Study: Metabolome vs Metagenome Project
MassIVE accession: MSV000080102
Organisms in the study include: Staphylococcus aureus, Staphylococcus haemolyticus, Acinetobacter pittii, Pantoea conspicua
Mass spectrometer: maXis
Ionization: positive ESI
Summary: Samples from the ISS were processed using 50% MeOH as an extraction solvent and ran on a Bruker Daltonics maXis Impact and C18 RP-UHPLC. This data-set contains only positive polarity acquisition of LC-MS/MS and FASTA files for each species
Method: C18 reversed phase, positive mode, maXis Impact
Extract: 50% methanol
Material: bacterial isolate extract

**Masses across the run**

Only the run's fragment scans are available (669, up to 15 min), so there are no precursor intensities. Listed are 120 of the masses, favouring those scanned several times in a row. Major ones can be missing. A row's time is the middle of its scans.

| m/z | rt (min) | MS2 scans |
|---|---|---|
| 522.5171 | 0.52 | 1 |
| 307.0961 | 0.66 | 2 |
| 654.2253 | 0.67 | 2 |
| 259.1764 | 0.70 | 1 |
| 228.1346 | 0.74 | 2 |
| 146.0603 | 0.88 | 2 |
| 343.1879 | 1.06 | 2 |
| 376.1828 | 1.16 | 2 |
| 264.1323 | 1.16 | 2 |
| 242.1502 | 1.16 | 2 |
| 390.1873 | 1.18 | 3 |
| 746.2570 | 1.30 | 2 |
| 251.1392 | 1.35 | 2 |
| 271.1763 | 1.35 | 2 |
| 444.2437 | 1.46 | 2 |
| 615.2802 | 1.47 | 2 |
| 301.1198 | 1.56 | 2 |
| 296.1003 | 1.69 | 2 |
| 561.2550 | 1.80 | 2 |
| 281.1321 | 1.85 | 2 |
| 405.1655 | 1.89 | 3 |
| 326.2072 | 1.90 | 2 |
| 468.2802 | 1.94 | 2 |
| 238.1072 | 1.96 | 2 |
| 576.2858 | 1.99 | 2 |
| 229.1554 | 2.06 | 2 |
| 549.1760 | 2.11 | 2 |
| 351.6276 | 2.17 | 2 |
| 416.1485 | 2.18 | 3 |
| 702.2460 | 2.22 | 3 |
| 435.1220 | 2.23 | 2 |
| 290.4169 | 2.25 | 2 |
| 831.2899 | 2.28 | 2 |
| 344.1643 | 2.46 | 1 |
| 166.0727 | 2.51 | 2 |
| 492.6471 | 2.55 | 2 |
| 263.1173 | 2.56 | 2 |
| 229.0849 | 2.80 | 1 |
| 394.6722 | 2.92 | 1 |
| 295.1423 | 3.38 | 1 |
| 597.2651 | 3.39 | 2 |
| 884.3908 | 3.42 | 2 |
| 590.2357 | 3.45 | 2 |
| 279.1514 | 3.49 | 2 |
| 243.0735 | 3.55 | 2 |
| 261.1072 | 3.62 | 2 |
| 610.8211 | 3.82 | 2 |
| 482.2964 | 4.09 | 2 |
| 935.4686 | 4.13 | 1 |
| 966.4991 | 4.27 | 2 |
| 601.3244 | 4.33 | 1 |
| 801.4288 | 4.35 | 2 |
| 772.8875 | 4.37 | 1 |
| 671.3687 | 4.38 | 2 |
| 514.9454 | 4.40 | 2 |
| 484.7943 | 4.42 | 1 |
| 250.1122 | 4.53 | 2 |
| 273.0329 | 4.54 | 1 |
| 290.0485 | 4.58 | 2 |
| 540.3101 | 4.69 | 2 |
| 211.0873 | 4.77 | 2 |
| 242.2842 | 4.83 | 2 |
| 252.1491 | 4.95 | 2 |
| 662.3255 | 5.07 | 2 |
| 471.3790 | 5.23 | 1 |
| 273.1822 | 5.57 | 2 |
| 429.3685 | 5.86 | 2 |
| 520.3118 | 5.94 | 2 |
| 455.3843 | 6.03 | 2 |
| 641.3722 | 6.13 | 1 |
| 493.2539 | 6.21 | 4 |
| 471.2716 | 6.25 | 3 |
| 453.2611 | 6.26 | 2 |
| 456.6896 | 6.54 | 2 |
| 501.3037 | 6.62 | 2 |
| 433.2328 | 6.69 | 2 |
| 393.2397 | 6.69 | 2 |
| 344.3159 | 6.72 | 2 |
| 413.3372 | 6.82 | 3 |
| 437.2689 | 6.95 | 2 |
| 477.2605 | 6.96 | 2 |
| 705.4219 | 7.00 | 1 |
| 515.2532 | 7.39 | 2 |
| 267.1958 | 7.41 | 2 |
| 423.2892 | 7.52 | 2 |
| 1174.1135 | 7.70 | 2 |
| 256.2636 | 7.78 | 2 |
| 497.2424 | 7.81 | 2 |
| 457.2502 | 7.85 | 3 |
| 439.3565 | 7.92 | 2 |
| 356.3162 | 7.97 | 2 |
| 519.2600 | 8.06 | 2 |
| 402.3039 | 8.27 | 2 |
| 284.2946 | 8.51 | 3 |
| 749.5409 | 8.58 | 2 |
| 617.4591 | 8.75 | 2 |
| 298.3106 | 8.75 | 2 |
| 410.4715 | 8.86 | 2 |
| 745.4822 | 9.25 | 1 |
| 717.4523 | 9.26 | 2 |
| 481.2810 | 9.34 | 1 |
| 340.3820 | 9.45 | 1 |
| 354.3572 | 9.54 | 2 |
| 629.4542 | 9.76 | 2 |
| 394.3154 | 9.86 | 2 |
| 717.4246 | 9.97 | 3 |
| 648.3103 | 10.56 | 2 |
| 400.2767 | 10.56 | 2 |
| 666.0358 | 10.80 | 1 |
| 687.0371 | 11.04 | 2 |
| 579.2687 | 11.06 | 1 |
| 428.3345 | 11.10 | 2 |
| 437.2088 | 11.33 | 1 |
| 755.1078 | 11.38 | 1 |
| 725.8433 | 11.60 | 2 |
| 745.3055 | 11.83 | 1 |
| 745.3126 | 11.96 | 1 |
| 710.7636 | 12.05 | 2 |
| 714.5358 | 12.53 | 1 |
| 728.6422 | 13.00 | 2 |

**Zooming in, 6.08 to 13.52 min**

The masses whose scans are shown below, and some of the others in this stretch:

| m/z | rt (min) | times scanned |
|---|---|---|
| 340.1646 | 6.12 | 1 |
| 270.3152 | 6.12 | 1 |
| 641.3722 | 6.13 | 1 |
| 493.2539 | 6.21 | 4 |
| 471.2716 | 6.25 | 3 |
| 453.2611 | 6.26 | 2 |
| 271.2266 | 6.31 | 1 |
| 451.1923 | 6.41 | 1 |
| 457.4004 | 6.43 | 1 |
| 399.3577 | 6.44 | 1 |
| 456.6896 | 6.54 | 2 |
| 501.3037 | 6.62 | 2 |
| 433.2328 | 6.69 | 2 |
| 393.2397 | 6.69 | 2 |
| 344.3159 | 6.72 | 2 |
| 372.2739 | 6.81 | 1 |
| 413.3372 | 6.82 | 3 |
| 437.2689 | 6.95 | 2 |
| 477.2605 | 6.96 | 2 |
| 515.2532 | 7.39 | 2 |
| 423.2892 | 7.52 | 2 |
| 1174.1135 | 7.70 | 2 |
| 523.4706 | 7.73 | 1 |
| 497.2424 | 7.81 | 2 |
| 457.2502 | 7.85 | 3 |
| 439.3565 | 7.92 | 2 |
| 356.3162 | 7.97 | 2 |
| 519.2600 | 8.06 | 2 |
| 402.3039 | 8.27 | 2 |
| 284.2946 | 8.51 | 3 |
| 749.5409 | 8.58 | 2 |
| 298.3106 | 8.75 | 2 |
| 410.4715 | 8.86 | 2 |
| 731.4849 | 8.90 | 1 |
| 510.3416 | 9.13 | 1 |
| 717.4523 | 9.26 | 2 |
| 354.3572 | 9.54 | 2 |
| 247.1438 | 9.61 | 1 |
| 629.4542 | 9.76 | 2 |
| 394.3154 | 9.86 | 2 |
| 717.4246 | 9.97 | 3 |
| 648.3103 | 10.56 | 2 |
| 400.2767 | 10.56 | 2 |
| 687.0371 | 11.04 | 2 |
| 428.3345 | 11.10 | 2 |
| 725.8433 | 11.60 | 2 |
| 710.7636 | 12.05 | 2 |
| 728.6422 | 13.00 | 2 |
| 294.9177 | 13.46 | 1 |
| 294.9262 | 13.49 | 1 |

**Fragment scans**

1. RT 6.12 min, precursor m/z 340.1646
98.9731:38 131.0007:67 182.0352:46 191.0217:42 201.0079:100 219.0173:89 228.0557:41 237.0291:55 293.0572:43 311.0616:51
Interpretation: Probably not a sample metabolite as such: calcium adduct ion, CaC12H30NO7+. (p = 0.55)

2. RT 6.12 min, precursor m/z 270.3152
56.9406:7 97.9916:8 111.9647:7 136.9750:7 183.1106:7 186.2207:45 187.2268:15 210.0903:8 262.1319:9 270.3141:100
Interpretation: Ion formula C18H40N+; adduct and structure open.

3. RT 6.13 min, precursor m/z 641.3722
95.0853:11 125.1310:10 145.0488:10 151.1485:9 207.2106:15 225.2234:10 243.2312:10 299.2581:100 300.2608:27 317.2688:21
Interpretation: Best ion formula, uncertain: C30H57O14+.
Fragment ions: 95.0853 C7H11+ | 145.0488 C6H9O4+ | 151.1485 C11H19+ | 207.2106 C15H27+ | 243.2312 C15H31O2+ | 299.2581 C18H35O3+ | 317.2688 C18H37O4+

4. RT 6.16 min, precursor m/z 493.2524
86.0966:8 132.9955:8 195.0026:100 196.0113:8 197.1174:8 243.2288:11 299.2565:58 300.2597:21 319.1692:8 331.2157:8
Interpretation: A weak lead: LPG 15:0, C21H43O9P, [M+Na]+. (p = 0.58).
Fragment ions: 195.0026 C3H9NaO6P+ | 197.1174 C11H17O3+ | 299.2565 C18H35O3+

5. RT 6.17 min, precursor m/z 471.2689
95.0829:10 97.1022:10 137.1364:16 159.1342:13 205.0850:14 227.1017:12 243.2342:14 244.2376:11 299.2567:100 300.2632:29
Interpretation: Comes out with scan 4, and the two masses fit one molecule, C21H43O9P, as [M+Na]+ there and [M+H]+ here. So this ion is probably C21H44O9P+.

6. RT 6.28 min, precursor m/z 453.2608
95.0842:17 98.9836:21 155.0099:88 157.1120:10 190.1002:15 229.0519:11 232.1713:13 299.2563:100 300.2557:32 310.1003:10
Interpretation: Best ion formula, uncertain: C21H42O8P+. (p = 0.61).
Fragment ions: 98.9836 H4O4P+ | 155.0099 C3H8O5P+ | 299.2563 C18H35O3+

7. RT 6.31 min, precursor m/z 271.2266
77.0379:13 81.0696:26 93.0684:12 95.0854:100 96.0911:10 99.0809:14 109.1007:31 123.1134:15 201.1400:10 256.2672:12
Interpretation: Best ion formula, uncertain: C16H31O3+. (p = 0.87).
Fragment ions: 77.0379 C6H5+ | 81.0696 C6H9+ | 95.0854 C7H11+ | 99.0809 C6H11O+ | 109.1007 C8H13+

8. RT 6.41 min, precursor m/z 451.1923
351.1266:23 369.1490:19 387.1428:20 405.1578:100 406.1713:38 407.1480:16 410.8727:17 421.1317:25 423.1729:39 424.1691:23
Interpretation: Neutral losses: CH3NO to 406.1713.

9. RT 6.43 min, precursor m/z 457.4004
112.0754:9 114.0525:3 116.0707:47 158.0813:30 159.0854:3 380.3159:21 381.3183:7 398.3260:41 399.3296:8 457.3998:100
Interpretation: Neutral losses: C3H9N to 398.3260. Small ions: 158.0813 C7H12NO3+, 116.0707 C5H10NO2+. Formula candidates: C26H53N2O4+ 0.47.

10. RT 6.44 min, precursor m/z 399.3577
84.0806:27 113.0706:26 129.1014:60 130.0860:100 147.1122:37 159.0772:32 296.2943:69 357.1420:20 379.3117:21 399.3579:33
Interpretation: Ion C23H47N2O3+, likely [M+H]+ of C23H46N2O3; structure open. (p = 0.79).
Fragment ions: 84.0806 C5H10N+ | 113.0706 C5H9N2O+ | 129.1014 C6H13N2O+ | 130.0860 C6H12NO2+ | 147.1122 C6H15N2O2+ | 159.0772 C6H11N2O3+ | 296.2943 C19H38NO+ | 399.3579 C23H47N2O3+ (precursor)

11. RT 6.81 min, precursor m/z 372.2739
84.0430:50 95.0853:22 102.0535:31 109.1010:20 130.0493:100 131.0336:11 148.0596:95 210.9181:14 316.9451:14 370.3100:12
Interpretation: Ion C20H38NO5+, likely [M+H]+ of C20H37NO5; structure open.

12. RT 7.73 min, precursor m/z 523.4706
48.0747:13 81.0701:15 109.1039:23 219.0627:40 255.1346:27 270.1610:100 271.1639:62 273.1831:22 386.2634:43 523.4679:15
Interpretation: Small ions: 81.0701 C6H9+.

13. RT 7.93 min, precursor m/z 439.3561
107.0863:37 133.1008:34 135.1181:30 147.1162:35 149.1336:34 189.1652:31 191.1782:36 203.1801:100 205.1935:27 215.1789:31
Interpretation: Ion formula C30H47O2+; adduct and structure open.

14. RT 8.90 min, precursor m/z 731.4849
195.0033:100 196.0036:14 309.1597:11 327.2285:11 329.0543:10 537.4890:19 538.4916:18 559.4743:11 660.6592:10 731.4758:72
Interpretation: No confident match or formula.

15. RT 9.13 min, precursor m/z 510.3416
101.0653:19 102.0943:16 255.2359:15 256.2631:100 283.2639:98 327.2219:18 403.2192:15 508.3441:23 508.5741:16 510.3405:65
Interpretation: Best ion formula, uncertain: C28H48NO7+.

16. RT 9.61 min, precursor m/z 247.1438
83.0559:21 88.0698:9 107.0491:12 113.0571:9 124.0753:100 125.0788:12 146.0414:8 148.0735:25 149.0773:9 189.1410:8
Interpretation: Best ion formula, uncertain: C14H19N2O2+. (p = 0.58).
Fragment ions: 107.0491 C7H7O+ | 124.0753 C7H10NO+

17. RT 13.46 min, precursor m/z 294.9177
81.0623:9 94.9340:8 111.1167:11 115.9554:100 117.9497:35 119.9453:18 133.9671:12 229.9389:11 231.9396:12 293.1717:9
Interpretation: Likely inorganic or metal-containing ion. (p = 0.65)

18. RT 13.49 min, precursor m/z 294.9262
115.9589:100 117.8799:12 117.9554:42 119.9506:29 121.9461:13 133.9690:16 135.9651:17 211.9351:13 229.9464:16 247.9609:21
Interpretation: Likely inorganic or metal-containing ion. (p = 0.65)

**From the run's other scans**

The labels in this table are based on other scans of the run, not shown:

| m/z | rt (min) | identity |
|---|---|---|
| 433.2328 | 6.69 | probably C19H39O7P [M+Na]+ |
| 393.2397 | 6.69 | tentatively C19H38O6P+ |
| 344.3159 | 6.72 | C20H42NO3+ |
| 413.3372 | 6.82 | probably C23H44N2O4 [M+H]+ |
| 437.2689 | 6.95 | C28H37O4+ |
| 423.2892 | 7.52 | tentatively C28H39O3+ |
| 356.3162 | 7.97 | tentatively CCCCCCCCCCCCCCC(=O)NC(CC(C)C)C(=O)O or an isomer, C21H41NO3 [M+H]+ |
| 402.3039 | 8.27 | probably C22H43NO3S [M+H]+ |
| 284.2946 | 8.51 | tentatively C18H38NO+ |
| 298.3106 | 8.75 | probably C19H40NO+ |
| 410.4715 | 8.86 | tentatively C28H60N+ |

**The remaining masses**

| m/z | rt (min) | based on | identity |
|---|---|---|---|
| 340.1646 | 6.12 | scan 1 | probably a calcium adduct ion |
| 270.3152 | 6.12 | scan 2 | probably C18H40N+ |
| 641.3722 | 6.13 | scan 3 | tentatively C30H57O14+ |
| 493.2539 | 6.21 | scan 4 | tentatively LPG 15:0, C21H43O9P [M+Na]+ |
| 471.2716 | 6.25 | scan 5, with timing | probably [M+H]+ of the molecule that gives 493.2539 (tentatively LPG 15:0) |
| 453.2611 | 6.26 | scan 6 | tentatively C21H42O8P+ |
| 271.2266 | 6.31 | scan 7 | tentatively C16H31O3+ |
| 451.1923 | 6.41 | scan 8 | unlabelled |
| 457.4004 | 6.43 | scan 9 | unlabelled |
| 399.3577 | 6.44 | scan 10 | probably C23H46N2O3 [M+H]+ |
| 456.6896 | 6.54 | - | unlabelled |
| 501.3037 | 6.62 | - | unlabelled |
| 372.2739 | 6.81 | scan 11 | probably C20H37NO5 [M+H]+ |
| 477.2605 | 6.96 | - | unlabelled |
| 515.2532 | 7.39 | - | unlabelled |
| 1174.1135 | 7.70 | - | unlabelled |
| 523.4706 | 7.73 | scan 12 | unlabelled |
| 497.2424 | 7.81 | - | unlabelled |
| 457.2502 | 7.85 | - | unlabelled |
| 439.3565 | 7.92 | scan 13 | probably C30H47O2+ |
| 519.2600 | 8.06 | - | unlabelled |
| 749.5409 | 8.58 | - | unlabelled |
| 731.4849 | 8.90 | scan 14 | unlabelled |
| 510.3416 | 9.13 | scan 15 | tentatively C28H48NO7+ |
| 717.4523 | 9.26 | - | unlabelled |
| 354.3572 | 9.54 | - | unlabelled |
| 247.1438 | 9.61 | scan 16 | tentatively C14H19N2O2+ |
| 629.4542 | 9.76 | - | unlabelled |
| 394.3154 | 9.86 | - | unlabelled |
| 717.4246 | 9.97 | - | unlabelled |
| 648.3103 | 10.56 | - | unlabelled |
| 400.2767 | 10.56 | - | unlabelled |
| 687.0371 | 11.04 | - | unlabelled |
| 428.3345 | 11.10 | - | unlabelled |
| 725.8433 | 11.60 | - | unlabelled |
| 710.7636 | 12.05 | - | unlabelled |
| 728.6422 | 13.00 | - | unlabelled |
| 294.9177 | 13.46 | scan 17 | probably an inorganic or metal-containing ion |
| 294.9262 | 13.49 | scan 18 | probably an inorganic or metal-containing ion |

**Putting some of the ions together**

- At 6.21 min, 2 masses probably come from one molecule, tentatively LPG 15:0 (C21H43O9P): 493.2539 [M+Na]+ and 471.2716 [M+H]+.